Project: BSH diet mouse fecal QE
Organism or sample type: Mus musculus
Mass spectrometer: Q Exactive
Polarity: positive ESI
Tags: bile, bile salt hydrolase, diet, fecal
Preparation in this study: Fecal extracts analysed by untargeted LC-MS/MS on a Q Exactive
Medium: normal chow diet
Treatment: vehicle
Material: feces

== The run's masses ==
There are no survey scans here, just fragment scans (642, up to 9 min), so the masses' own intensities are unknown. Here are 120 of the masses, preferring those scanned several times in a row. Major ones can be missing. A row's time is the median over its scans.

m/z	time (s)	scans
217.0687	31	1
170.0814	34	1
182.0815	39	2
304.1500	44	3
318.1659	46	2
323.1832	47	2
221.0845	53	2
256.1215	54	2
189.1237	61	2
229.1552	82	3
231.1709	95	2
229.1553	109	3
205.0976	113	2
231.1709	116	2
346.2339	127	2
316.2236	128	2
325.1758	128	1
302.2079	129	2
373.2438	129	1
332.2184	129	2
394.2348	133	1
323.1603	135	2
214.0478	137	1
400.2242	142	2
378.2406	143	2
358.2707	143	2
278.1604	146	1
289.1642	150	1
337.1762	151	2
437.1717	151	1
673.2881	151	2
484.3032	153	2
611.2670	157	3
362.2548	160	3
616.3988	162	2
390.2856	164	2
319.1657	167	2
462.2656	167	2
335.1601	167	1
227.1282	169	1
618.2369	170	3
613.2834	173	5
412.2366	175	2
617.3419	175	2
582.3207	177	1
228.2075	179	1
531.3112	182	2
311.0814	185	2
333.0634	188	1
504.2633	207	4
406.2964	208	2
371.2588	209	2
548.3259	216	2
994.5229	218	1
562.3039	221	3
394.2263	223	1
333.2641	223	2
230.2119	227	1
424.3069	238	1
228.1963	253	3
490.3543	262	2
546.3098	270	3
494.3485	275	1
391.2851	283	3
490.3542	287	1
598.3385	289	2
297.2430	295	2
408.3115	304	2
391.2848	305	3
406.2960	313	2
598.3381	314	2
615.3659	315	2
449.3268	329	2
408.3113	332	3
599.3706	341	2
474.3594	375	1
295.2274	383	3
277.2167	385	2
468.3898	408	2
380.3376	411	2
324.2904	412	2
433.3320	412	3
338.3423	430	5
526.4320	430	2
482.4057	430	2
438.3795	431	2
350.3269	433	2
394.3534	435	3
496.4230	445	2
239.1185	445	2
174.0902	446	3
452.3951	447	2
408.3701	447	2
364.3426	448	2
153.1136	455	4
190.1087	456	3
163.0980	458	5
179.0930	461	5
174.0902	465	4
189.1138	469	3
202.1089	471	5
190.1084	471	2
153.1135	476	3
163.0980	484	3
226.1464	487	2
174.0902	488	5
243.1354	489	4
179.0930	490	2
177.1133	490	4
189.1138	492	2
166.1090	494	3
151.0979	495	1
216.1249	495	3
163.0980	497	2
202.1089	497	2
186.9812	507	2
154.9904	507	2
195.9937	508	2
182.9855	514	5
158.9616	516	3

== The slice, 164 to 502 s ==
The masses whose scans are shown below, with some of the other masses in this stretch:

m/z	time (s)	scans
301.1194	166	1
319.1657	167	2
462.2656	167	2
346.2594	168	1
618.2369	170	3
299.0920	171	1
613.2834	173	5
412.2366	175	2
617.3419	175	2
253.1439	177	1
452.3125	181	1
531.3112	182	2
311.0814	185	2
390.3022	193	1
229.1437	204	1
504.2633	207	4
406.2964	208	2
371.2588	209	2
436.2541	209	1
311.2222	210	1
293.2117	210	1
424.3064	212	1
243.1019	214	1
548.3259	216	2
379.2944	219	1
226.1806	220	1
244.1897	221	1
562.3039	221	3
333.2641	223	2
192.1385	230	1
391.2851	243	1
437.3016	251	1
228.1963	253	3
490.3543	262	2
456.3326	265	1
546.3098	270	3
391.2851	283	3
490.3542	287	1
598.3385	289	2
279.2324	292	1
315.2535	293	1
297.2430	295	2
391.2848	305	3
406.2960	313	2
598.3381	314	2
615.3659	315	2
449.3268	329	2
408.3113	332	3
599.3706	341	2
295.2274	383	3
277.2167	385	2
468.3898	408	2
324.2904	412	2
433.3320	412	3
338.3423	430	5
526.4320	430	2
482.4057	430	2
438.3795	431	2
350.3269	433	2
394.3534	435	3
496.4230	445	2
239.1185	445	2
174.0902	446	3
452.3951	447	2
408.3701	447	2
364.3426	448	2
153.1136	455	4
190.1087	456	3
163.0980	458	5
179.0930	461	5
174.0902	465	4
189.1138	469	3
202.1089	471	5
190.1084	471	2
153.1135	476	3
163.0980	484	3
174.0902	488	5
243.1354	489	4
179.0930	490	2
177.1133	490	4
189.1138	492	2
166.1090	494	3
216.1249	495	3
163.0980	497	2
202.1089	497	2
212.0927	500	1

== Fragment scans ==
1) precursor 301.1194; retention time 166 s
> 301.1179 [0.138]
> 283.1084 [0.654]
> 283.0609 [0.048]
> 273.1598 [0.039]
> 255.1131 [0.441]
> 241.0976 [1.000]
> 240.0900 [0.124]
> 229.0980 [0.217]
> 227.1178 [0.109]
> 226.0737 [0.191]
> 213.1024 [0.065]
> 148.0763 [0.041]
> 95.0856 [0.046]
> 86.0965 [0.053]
Likely formula C16H16N2O4 ([M+H]+, ion C16H17N2O4+). Confidence 0.90.
Assigned peaks:
- 95.0856 C7H11+
- 148.0763 C9H10NO+
- 213.1024 C13H13N2O+ loss of C3H4O3
- 226.0737 C13H10N2O2+•
- 227.1178 C14H15N2O+ loss of C2H2O3
- 229.0980 C13H13N2O2+ loss of C3H4O2
- 240.0900 C14H12N2O2+•
- 241.0976 C14H13N2O2+ loss of C2H4O2
- 255.1131 C15H15N2O2+ loss of CH2O2
- 283.1084 C16H15N2O3+ loss of H2O
- 301.1179 C16H17N2O4+ (precursor)
Structure candidates for C16H16N2O4 [M+H]+, most likely first:
- 16% C=CC1=C(C)C(=CC2=NC(=O)C(CCC(=O)O)=C2C)NC1=O
- 84% something else

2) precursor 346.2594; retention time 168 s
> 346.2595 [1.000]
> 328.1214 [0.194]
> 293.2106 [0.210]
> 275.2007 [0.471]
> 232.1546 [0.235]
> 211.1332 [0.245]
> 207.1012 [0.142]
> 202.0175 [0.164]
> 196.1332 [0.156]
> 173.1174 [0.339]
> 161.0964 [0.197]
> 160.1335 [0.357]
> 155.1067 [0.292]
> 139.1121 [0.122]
Composition C18H36NO5+; not identified further. Confidence 0.99.
Assigned peaks:
- 139.1121 C9H15O+
- 155.1067 C9H15O2+
- 160.1335 C8H18NO2+
- 161.0964 C11H13O+
- 173.1174 C9H17O3+
- 232.1546 C11H22NO4+
- 275.2007 C18H27O2+
- 293.2106 C18H29O3+ loss of 2 H2O + NH3
- 346.2595 C18H36NO5+ (precursor)

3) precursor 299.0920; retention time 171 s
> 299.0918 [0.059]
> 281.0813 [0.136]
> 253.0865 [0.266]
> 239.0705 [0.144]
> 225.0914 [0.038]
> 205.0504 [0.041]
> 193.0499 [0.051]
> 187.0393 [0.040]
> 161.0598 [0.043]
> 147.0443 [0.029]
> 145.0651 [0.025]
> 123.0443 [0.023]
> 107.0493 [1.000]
Composition C17H15O5+; not identified further. Confidence 1.00.
Assigned peaks:
- 107.0493 C7H7O+
- 161.0598 C10H9O2+
- 193.0499 C10H9O4+
- 205.0504 C11H9O4+ loss of C6H6O
- 239.0705 C15H11O3+ loss of C2H4O2
- 253.0865 C16H13O3+ loss of CH2O2
- 281.0813 C17H13O4+ loss of H2O
- 299.0918 C17H15O5+ (precursor)

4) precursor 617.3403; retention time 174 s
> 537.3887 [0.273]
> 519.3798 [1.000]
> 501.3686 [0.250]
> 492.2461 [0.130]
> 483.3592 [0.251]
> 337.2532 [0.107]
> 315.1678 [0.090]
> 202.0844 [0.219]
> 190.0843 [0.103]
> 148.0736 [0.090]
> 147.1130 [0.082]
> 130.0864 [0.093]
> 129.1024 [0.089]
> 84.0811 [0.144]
Low-mass fragments fit 147.1130 C6H15N2O2+, 130.0864 C6H12NO2+, 129.1024 C6H13N2O+, 84.0811 C5H10N+.

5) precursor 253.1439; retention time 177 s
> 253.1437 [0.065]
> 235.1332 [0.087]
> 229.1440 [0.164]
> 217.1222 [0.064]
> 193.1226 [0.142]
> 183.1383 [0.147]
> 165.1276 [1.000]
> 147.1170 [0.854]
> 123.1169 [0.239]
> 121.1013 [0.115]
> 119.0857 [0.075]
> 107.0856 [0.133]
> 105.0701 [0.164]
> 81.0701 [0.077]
Composition C14H21O4+; not identified further. Confidence 0.99.
Assigned peaks:
- 81.0701 C6H9+
- 105.0701 C8H9+
- 107.0856 C8H11+
- 119.0857 C9H11+
- 121.1013 C9H13+
- 123.1169 C9H15+
- 147.1170 C11H15+
- 165.1276 C11H17O+ loss of C3H4O3
- 183.1383 C11H19O2+ loss of C3H2O2
- 193.1226 C12H17O2+ loss of C2H4O2
- 217.1222 C14H17O2+ loss of 2 H2O
- 235.1332 C14H19O3+ loss of H2O
- 253.1437 C14H21O4+ (precursor)

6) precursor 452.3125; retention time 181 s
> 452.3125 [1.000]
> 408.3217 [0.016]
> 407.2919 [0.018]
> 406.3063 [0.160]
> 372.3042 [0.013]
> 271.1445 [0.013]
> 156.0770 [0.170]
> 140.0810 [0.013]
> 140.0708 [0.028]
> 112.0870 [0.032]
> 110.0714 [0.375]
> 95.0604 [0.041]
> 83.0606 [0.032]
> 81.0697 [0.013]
Likely formula C24H41N3O5 ([M+H]+, ion C24H42N3O5+). Confidence 0.90.
Assigned peaks:
- 83.0606 C4H7N2+
- 95.0604 C5H7N2+
- 110.0714 C5H8N3+
- 112.0870 C5H10N3+
- 140.0708 C7H10NO2+
- 156.0770 C6H10N3O2+
- 406.3063 C23H40N3O3+ loss of CH2O2
- 407.2919 C23H39N2O4+ loss of CH3NO
- 408.3217 C23H42N3O3+ loss of CO2
- 452.3125 C24H42N3O5+ (precursor)
Structure candidates for C24H41N3O5 [M+H]+, most likely first:
- 9% O=C(O)CCCCCCCCCCCCCCCCC(=O)NC(Cc1cnc[nH]1)C(=O)O (in silico)
- 5% O=C(CCCCCCCC1OC1CCCCCCCCO)NC(Cc1cnc[nH]1)C(=O)O (in silico)
- 86% something else

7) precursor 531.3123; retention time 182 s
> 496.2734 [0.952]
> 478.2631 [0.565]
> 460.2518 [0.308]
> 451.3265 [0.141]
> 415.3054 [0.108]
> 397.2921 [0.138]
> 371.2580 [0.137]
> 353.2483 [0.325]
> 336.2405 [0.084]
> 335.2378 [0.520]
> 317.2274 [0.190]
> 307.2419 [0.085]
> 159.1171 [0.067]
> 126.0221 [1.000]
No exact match. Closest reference: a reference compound, CC(CCC(=O)O)C1CCC2C3C(O)CC4CC(NCCS(=O)(=O)O)CCC4(C)C3CC(O)C12C ([M+NH4]+ 533.3255), shifted by -2.0157 (-H2). So [M+NH4]+ of C26H43NO7S. The link is tentative.
Assigned peaks:
- 126.0221 C2H8NO3S+
- 159.1171 C12H15+
- 317.2274 C24H29+
- 460.2518 C26H38NO4S+
- 478.2631 C26H40NO5S+ loss of 2 H2O + NH3
- 496.2734 C26H42NO6S+ loss of H2O + NH3

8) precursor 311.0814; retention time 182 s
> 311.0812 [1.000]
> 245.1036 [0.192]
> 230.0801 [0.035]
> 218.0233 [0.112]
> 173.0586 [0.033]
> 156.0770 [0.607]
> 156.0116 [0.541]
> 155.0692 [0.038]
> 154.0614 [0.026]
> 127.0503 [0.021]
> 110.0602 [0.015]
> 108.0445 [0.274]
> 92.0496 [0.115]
[M+H]+ of Sulfadimethoxine (C12H14N4O4S); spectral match. S(=O)(=O)(Nc1cc(OC)nc(OC)n1)c1ccc(N)cc1.
Assigned peaks:
- 92.0496 C6H6N+
- 108.0445 C6H6NO+
- 110.0602 C6H8NO+
- 127.0503 C5H7N2O2+
- 154.0614 C6H8N3O2+
- 156.0116 C6H6NO2S+
- 156.0770 C6H10N3O2+
- 218.0233 C6H8N3O4S+ loss of C6H7N
- 245.1036 C12H13N4O2+ loss of H2O2S
- 311.0812 C12H15N4O4S+ (precursor)

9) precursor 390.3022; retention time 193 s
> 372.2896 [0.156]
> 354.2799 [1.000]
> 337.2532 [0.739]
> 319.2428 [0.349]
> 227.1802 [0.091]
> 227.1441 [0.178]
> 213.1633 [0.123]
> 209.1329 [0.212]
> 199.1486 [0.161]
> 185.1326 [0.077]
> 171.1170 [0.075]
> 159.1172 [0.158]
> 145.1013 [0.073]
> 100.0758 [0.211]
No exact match. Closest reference: glycocholic acid, CC(CCC(=O)NCC(=O)O)C1CCC2C3C(O)CC4CC(O)CCC4(C)C3CC(O)C12C ([M+H-H2O]+ 448.3057), shifted by -58.0055 (-C2H2O2). Ion formula C24H40NO3+. Treat the relationship as a lead only.
Assigned peaks:
- 100.0758 C5H10NO+
- 145.1013 C11H13+
- 159.1172 C12H15+
- 171.1170 C13H15+
- 185.1326 C14H17+
- 199.1486 C15H19+
- 209.1329 C16H17+
- 213.1633 C16H21+
- 227.1802 C17H23+
- 319.2428 C24H31+
- 337.2532 C24H33O+ loss of 2 H2O + NH3
- 354.2799 C24H36NO+ loss of 2 H2O
- 372.2896 C24H38NO2+ loss of H2O

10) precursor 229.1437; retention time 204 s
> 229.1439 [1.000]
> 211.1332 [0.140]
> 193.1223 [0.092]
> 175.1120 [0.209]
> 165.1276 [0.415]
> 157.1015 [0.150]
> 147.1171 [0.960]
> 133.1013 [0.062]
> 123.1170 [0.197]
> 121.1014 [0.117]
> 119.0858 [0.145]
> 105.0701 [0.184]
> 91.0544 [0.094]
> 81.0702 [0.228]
Level 3: C12H20O4 | [M+H]+ | FA 12:2;O2 or isomer.
Assigned peaks:
- 81.0702 C6H9+
- 91.0544 C7H7+
- 105.0701 C8H9+
- 119.0858 C9H11+
- 121.1014 C9H13+
- 123.1170 C9H15+
- 133.1013 C10H13+
- 147.1171 C11H15+
- 157.1015 C12H13+
- 165.1276 C11H17O+ loss of CH2O2 + H2O
- 175.1120 C12H15O+ loss of 3 H2O
- 193.1223 C12H17O2+ loss of 2 H2O
- 229.1439 C12H21O4+ (precursor)

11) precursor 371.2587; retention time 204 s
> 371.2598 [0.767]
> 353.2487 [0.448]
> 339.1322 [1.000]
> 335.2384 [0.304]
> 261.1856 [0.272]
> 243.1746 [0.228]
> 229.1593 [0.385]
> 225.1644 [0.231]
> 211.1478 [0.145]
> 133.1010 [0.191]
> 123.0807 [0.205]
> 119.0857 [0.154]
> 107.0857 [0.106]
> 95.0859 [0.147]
Likely formula C24H38O5 ([M+H-2H2O]+, ion C24H35O3+). Confidence 0.73. Class: Steroids and steroid derivatives.
Assigned peaks:
- 95.0859 C7H11+
- 107.0857 C8H11+
- 119.0857 C9H11+
- 123.0807 C8H11O+
- 133.1010 C10H13+
- 211.1478 C16H19+
- 225.1644 C17H21+
- 229.1593 C16H21O+
- 243.1746 C17H23O+
- 261.1856 C17H25O2+
- 335.2384 C24H31O+ loss of 2 H2O
- 353.2487 C24H33O2+ loss of H2O
- 371.2598 C24H35O3+ (precursor)

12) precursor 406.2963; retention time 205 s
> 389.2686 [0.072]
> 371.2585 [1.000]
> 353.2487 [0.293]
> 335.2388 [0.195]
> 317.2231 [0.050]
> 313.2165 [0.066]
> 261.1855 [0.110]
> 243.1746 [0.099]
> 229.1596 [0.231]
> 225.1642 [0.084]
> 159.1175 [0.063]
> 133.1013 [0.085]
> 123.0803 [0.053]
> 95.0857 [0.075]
Composition C24H40NO4+; not identified further. Confidence 1.00.
Assigned peaks:
- 95.0857 C7H11+
- 123.0803 C8H11O+
- 133.1013 C10H13+
- 159.1175 C12H15+
- 229.1596 C16H21O+
- 243.1746 C17H23O+
- 261.1855 C17H25O2+
- 313.2165 C21H29O2+
- 353.2487 C24H33O2+ loss of 2 H2O + NH3
- 371.2585 C24H35O3+ loss of H2O + NH3
- 389.2686 C24H37O4+ loss of NH3

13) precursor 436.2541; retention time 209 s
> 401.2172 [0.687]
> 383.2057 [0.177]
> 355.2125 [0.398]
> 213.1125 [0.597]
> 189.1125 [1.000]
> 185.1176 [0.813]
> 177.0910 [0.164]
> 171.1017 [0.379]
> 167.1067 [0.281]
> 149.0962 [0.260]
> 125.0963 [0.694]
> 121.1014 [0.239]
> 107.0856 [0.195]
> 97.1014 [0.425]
Likely formula C20H34O9 ([M+NH4]+, ion C20H38NO9+). Confidence 0.96.
Assigned peaks:
- 97.1014 C7H13+
- 107.0856 C8H11+
- 121.1014 C9H13+
- 125.0963 C8H13O+
- 149.0962 C10H13O+
- 167.1067 C10H15O2+
- 171.1017 C9H15O3+
- 177.0910 C11H13O2+
- 185.1176 C10H17O3+
- 189.1125 C9H17O4+
- 213.1125 C11H17O4+
- 355.2125 C19H31O6+
- 401.2172 C20H33O8+ loss of H2O + NH3

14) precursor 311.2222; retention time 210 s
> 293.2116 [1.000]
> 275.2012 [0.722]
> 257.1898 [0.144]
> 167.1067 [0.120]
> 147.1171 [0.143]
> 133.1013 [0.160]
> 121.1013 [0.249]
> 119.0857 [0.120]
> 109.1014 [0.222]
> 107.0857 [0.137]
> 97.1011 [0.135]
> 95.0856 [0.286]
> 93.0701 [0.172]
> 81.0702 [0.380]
Composition C18H31O4+; not identified further. Confidence 1.00.
Assigned peaks:
- 81.0702 C6H9+
- 93.0701 C7H9+
- 95.0856 C7H11+
- 97.1011 C7H13+
- 107.0857 C8H11+
- 109.1014 C8H13+
- 119.0857 C9H11+
- 121.1013 C9H13+
- 133.1013 C10H13+
- 147.1171 C11H15+
- 167.1067 C10H15O2+
- 257.1898 C18H25O+ loss of 3 H2O
- 275.2012 C18H27O2+ loss of 2 H2O
- 293.2116 C18H29O3+ loss of H2O

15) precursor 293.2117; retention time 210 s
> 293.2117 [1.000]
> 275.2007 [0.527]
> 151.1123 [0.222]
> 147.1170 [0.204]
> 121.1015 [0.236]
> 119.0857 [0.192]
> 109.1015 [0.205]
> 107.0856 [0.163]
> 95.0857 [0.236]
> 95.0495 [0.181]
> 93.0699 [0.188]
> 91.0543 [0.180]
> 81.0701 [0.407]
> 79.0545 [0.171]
Composition C18H29O3+; not identified further. Confidence 1.00.
Assigned peaks:
- 79.0545 C6H7+
- 81.0701 C6H9+
- 91.0543 C7H7+
- 93.0699 C7H9+
- 95.0495 C6H7O+
- 95.0857 C7H11+
- 107.0856 C8H11+
- 109.1015 C8H13+
- 119.0857 C9H11+
- 121.1015 C9H13+
- 147.1170 C11H15+
- 151.1123 C10H15O+
- 275.2007 C18H27O2+ loss of H2O
- 293.2117 C18H29O3+ (precursor)

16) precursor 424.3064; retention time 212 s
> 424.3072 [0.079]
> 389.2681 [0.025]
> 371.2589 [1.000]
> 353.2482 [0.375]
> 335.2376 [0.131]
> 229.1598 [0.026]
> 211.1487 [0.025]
Elutes with scan 11, and together they fit one molecule, C24H38O5, as [M+H-2H2O]+ there and [M+NH4]+ here. Tentatively 3-Dehydrocholic acid, CC(CCC(=O)O)C1CCC2C3C(O)CC4CC(=O)CCC4(C)C3CC(O)C12C (C24H38O5, [M+NH4]+). Confidence 0.56.
Assigned peaks:
- 335.2376 C24H31O+
- 353.2482 C24H33O2+
- 371.2589 C24H35O3+ loss of 2 H2O + NH3
- 424.3072 C24H42NO5+ (precursor)
Structure candidates for C24H38O5 [M+NH4]+, most likely first:
- 56% 3-Dehydrocholic acid, CC(CCC(=O)O)C1CCC2C3C(O)CC4CC(=O)CCC4(C)C3CC(O)C12C
- 44% something else

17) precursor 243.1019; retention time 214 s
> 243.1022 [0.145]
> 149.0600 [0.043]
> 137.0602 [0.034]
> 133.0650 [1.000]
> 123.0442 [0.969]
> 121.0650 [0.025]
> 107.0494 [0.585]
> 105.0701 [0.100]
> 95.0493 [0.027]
Neutral formula C15H14O3 ([M+H]+); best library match Equol, SMILES Oc1ccc(C2COc3cc(O)ccc3C2)cc1.
Assigned peaks:
- 95.0493 C6H7O+
- 105.0701 C8H9+
- 107.0494 C7H7O+ hydroxybenzyl
- 121.0650 C8H9O+
- 123.0442 C7H7O2+
- 133.0650 C9H9O+
- 137.0602 C8H9O2+
- 149.0600 C9H9O2+ loss of C6H6O
- 243.1022 C15H15O3+ (precursor)

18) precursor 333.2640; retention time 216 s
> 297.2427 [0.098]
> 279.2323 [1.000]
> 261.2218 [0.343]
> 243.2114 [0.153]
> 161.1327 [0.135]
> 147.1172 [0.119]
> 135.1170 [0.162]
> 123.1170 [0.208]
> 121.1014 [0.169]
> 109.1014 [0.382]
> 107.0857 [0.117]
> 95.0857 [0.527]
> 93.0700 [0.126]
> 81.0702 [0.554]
Likely formula C18H36O5 ([M+H]+, ion C18H37O5+). Confidence 1.00.
Assigned peaks:
- 81.0702 C6H9+
- 93.0700 C7H9+
- 95.0857 C7H11+
- 107.0857 C8H11+
- 109.1014 C8H13+
- 121.1014 C9H13+
- 123.1170 C9H15+
- 135.1170 C10H15+
- 147.1172 C11H15+
- 161.1327 C12H17+
- 243.2114 C18H27+
- 261.2218 C18H29O+
- 279.2323 C18H31O2+ loss of 3 H2O
- 297.2427 C18H33O3+ loss of 2 H2O

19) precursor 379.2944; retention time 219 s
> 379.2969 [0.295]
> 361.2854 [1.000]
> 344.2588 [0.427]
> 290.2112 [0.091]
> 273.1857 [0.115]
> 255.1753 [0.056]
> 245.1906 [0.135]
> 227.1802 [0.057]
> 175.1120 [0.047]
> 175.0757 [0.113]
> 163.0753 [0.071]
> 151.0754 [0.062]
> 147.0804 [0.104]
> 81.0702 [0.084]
Likely formula C22H38N2O3 ([M+H]+, ion C22H39N2O3+). Confidence 0.90.
Assigned peaks:
- 81.0702 C6H9+
- 147.0804 C10H11O+
- 151.0754 C9H11O2+
- 163.0753 C10H11O2+
- 175.0757 C11H11O2+
- 175.1120 C12H15O+
- 245.1906 C17H25O+
- 290.2112 C18H28NO2+ loss of C4H11NO
- 344.2588 C22H34NO2+ loss of H2O + NH3
- 361.2854 C22H37N2O2+ loss of H2O
- 379.2969 C22H39N2O3+ (precursor)

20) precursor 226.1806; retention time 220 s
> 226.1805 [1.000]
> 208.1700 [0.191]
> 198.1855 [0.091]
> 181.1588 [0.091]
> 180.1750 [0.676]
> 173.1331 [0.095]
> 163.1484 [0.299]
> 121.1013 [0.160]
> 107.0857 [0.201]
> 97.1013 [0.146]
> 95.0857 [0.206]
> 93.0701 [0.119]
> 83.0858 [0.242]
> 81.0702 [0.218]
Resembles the [M+H-H2O]+ spectrum of Brassylic acid (O=C(O)CCCCCCCCCCCC(=O)O, m/z 227.1642); the precursor differs by +HN -O. Ion formula C13H24NO2+. The formula is firmer than the structure.
Assigned peaks:
- 81.0702 C6H9+
- 83.0858 C6H11+
- 93.0701 C7H9+
- 95.0857 C7H11+
- 97.1013 C7H13+
- 107.0857 C8H11+
- 121.1013 C9H13+
- 163.1484 C12H19+ loss of CH5NO2
- 173.1331 C13H17+ loss of 2 H2O + NH3
- 180.1750 C12H22N+ loss of CH2O2
- 181.1588 C12H21O+ loss of CH3NO
- 208.1700 C13H22NO+ loss of H2O
- 226.1805 C13H24NO2+ (precursor)

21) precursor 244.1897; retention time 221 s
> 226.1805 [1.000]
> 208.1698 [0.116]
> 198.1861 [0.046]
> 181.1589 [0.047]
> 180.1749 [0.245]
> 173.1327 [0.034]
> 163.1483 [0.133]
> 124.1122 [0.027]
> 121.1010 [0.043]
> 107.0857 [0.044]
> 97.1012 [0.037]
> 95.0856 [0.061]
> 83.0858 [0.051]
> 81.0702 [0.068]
Low-mass fragments fit 95.0856 C7H11+, 83.0858 C6H11+, 81.0702 C6H9+.

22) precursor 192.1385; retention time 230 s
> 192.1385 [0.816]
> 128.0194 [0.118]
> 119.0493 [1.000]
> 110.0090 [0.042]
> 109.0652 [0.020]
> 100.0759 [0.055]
Composition C12H18NO+; not identified further. Confidence 1.00.
Assigned peaks:
- 100.0759 C5H10NO+ loss of C7H8
- 119.0493 C8H7O+ loss of C4H11N
- 192.1385 C12H18NO+ (precursor)

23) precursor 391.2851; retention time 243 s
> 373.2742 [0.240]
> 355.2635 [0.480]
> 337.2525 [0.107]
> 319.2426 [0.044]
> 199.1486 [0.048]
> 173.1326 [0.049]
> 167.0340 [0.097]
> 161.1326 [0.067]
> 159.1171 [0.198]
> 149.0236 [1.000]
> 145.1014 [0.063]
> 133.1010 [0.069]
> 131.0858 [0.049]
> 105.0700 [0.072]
Composition C24H39O4+; not identified further. Confidence 1.00.
Assigned peaks:
- 105.0700 C8H9+
- 131.0858 C10H11+
- 133.1010 C10H13+
- 145.1014 C11H13+
- 149.0236 C8H5O3+
- 159.1171 C12H15+
- 161.1326 C12H17+
- 167.0340 C8H7O4+
- 173.1326 C13H17+
- 199.1486 C15H19+
- 319.2426 C24H31+
- 337.2525 C24H33O+ loss of 3 H2O
- 355.2635 C24H35O2+ loss of 2 H2O
- 373.2742 C24H37O3+ loss of H2O

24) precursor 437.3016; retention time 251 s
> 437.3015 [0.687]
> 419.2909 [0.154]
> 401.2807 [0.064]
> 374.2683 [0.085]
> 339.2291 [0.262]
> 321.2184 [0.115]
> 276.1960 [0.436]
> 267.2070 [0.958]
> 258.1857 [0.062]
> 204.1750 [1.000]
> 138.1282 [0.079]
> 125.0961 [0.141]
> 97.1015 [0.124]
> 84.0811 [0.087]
Best ion formula, uncertain: C24H41N2O5+. Confidence 0.64.
Assigned peaks:
- 84.0811 C5H10N+
- 97.1015 C7H13+
- 125.0961 C8H13O+
- 138.1282 C9H16N+
- 204.1750 C14H22N+
- 258.1857 C17H24NO+
- 267.2070 C15H27N2O2+
- 276.1960 C17H26NO2+
- 321.2184 C18H29N2O3+
- 339.2291 C18H31N2O4+ loss of C6H10O
- 374.2683 C23H36NO3+ loss of CH5NO2
- 401.2807 C24H37N2O3+ loss of 2 H2O
- 419.2909 C24H39N2O4+ loss of H2O
- 437.3015 C24H41N2O5+ (precursor)

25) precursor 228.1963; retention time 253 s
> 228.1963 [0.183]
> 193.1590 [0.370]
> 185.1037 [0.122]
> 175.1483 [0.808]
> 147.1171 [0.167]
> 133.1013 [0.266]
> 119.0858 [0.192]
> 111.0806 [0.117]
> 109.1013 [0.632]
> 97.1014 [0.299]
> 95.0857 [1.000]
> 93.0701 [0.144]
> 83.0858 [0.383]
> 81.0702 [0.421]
Composition C13H26NO2+; not identified further. Confidence 1.00.
Assigned peaks:
- 81.0702 C6H9+
- 83.0858 C6H11+
- 93.0701 C7H9+
- 95.0857 C7H11+
- 97.1014 C7H13+
- 109.1013 C8H13+
- 111.0806 C7H11O+
- 119.0858 C9H11+
- 133.1013 C10H13+
- 147.1171 C11H15+
- 175.1483 C13H19+ loss of 2 H2O + NH3
- 193.1590 C13H21O+ loss of H2O + NH3
- 228.1963 C13H26NO2+ (precursor)

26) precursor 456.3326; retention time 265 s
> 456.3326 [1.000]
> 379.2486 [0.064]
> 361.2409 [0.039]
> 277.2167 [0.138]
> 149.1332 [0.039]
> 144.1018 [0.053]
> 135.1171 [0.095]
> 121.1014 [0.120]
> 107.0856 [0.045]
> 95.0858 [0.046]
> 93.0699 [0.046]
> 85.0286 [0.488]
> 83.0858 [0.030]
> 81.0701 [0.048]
[M+H]+ of CAR 18:2;O2, C25H45NO6 (rule-based lipid annotation).
Assigned peaks:
- 81.0701 C6H9+
- 83.0858 C6H11+
- 85.0286 C4H5O2+
- 93.0699 C7H9+
- 95.0858 C7H11+
- 107.0856 C8H11+
- 121.1014 C9H13+
- 135.1171 C10H15+
- 144.1018 C7H14NO2+
- 149.1332 C11H17+
- 277.2167 C18H29O2+
- 379.2486 C22H35O5+
- 456.3326 C25H46NO6+ (precursor)

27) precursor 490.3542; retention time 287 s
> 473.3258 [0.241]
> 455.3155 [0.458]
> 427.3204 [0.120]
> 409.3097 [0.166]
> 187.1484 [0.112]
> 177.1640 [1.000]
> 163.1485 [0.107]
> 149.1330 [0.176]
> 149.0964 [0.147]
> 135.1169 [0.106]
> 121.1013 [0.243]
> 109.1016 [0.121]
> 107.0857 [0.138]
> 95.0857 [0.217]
Composition C29H48NO5+; not identified further. Confidence 0.92.
Assigned peaks:
- 95.0857 C7H11+
- 107.0857 C8H11+
- 109.1016 C8H13+
- 121.1013 C9H13+
- 135.1169 C10H15+
- 149.0964 C10H13O+
- 149.1330 C11H17+
- 163.1485 C12H19+
- 177.1640 C13H21+
- 187.1484 C14H19+
- 409.3097 C28H41O2+
- 427.3204 C28H43O3+ loss of CH5NO2
- 455.3155 C29H43O4+ loss of H2O + NH3
- 473.3258 C29H45O5+ loss of NH3

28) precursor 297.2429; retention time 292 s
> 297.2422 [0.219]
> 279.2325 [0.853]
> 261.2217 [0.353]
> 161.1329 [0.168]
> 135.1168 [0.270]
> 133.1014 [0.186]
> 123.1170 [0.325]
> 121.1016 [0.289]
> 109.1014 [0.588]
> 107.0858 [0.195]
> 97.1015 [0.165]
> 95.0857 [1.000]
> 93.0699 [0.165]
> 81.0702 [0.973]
Composition C18H33O3+; not identified further. Confidence 1.00.
Assigned peaks:
- 81.0702 C6H9+
- 93.0699 C7H9+
- 95.0857 C7H11+
- 97.1015 C7H13+
- 107.0858 C8H11+
- 109.1014 C8H13+
- 121.1016 C9H13+
- 123.1170 C9H15+
- 133.1014 C10H13+
- 135.1168 C10H15+
- 161.1329 C12H17+
- 261.2217 C18H29O+ loss of 2 H2O
- 279.2325 C18H31O2+ loss of H2O
- 297.2422 C18H33O3+ (precursor)

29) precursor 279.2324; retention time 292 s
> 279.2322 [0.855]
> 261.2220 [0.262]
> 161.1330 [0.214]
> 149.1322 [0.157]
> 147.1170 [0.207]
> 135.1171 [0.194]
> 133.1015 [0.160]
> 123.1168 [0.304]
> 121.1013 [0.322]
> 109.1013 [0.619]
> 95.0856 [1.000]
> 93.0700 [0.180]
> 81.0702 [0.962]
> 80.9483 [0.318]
Composition C18H31O2+; not identified further. Confidence 1.00.
Assigned peaks:
- 81.0702 C6H9+
- 93.0700 C7H9+
- 95.0856 C7H11+
- 109.1013 C8H13+
- 121.1013 C9H13+
- 123.1168 C9H15+
- 133.1015 C10H13+
- 135.1171 C10H15+
- 147.1170 C11H15+
- 149.1322 C11H17+
- 161.1330 C12H17+
- 261.2220 C18H29O+ loss of H2O
- 279.2322 C18H31O2+ (precursor)

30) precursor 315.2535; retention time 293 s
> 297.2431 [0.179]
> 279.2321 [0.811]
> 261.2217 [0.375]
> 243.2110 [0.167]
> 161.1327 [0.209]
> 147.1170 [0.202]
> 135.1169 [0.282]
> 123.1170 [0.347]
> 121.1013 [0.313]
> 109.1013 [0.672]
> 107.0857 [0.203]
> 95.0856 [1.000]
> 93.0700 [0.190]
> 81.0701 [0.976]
Likely formula C18H34O4 ([M+H]+, ion C18H35O4+). Confidence 0.82.
Assigned peaks:
- 81.0701 C6H9+
- 93.0700 C7H9+
- 95.0856 C7H11+
- 107.0857 C8H11+
- 109.1013 C8H13+
- 121.1013 C9H13+
- 123.1170 C9H15+
- 135.1169 C10H15+
- 147.1170 C11H15+
- 161.1327 C12H17+
- 243.2110 C18H27+
- 261.2217 C18H29O+ loss of 3 H2O
- 279.2321 C18H31O2+ loss of 2 H2O
- 297.2431 C18H33O3+ loss of H2O
Structure candidates for C18H34O4 [M+H]+, most likely first:
- 10% 18-hydroxy-(9,10)-epoxy-octadecanoate, O=C(O)CCCCCCCC1OC1CCCCCCCCO
- 90% something else

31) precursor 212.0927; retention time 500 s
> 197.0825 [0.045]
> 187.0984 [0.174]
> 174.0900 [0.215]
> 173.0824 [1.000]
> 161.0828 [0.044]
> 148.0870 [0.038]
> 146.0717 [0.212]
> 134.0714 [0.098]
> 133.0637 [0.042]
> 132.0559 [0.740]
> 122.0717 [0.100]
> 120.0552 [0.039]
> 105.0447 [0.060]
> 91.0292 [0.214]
Low-mass fragments fit 173.0824 C9H9N4+, 146.0717 C8H8N3+, 134.0714 C7H8N3+, 132.0559 C7H6N3+, 122.0717 C6H8N3+, 105.0447 C6H5N2+, 91.0292 C5H3N2+.

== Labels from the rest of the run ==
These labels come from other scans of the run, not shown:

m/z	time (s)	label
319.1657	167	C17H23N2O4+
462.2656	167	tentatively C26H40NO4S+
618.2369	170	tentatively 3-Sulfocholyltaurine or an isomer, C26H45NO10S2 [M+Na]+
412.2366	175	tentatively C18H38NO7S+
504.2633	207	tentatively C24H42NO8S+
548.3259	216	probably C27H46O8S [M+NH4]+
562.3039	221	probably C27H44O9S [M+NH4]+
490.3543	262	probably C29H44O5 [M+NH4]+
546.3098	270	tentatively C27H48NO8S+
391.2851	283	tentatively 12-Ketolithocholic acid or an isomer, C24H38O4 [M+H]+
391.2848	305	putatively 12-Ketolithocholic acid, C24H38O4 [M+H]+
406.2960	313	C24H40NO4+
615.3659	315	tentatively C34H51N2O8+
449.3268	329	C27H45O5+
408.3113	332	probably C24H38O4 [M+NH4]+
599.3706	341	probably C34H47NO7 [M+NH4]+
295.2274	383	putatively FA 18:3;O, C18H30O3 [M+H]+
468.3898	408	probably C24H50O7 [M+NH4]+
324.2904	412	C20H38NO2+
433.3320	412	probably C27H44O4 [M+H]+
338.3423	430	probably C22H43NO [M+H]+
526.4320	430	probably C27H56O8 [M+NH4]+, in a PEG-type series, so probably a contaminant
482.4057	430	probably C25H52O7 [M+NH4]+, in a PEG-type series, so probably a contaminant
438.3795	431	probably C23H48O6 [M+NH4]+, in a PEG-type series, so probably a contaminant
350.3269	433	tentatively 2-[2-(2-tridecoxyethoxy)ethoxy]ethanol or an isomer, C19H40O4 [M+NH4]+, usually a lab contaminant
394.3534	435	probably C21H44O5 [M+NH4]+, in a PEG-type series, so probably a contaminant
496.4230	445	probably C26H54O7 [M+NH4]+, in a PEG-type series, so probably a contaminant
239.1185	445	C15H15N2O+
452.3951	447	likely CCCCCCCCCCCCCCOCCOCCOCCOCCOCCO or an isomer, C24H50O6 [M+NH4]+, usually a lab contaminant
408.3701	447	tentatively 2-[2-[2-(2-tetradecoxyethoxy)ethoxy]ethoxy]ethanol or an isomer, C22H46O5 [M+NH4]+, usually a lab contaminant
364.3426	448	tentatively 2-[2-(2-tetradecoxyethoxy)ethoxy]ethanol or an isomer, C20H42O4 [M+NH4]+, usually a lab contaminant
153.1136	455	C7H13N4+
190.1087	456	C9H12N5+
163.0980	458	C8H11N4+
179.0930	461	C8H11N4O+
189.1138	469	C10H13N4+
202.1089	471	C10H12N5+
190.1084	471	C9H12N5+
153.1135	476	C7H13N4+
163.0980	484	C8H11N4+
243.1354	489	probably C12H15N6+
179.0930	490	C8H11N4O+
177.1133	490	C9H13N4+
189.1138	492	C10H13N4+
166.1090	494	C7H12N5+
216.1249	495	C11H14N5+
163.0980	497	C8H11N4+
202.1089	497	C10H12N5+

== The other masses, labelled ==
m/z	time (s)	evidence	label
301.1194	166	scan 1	probably C16H16N2O4 [M+H]+
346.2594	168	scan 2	C18H36NO5+
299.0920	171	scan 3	C17H15O5+
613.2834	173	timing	probably [M+NH4]+ of the molecule that gives 618.2369 (tentatively 3-Sulfocholyltaurine or an isomer)
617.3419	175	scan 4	no label
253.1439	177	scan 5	C14H21O4+
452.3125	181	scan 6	probably C24H41N3O5 [M+H]+
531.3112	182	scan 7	probably C26H43NO7S [M+NH4]+
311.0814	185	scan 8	putatively Sulfadimethoxine, C12H14N4O4S [M+H]+, often an added standard
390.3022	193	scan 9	C24H40NO3+
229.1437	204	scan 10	tentatively FA 12:2;O2 or an isomer, C12H20O4 [M+H]+
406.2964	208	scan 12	C24H40NO4+
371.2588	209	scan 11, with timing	probably [M+H-2H2O]+ of the molecule that gives 424.3064 (tentatively 3-Dehydrocholic acid)
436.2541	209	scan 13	probably C20H34O9 [M+NH4]+
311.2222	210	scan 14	C18H31O4+
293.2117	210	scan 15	C18H29O3+
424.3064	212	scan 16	tentatively 3-Dehydrocholic acid, C24H38O5 [M+NH4]+
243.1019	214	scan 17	putatively Equol, C15H14O3 [M+H]+
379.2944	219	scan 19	probably C22H38N2O3 [M+H]+
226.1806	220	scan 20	C13H24NO2+
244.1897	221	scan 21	no label
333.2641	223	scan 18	probably C18H36O5 [M+H]+
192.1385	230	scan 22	C12H18NO+
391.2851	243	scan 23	C24H39O4+
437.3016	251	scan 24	tentatively C24H41N2O5+
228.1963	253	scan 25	C13H26NO2+
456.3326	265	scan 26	CAR 18:2;O2, C25H45NO6 [M+H]+
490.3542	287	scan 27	C29H48NO5+
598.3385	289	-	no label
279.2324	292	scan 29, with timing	probably [M+H-2H2O]+ of the molecule that gives 315.2535 (C18H34O4)
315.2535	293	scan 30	probably C18H34O4 [M+H]+
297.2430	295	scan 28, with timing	probably [M+H-H2O]+ of the molecule that gives 315.2535 (C18H34O4)
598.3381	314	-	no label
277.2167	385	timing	probably [M+H-H2O]+ of the molecule that gives 295.2274 (putatively FA 18:3;O)
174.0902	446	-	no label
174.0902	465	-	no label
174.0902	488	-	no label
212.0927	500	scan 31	no label

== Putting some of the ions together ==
- At 170 s, 2 masses probably come from one molecule, tentatively 3-Sulfocholyltaurine or an isomer (C26H45NO10S2): 618.2369 [M+Na]+ and 613.2834 [M+NH4]+.
- At 212 s, 2 masses probably come from one molecule, tentatively 3-Dehydrocholic acid (C24H38O5): 424.3064 [M+NH4]+ and 371.2588 [M+H-2H2O]+.
- At 293 s, 3 masses probably come from one molecule, C18H34O4: 315.2535 [M+H]+, 297.2430 [M+H-H2O]+ and 279.2324 [M+H-2H2O]+.
- At 383 s, 2 masses probably come from one molecule, putatively FA 18:3;O (C18H30O3): 295.2274 [M+H]+ and 277.2167 [M+H-H2O]+.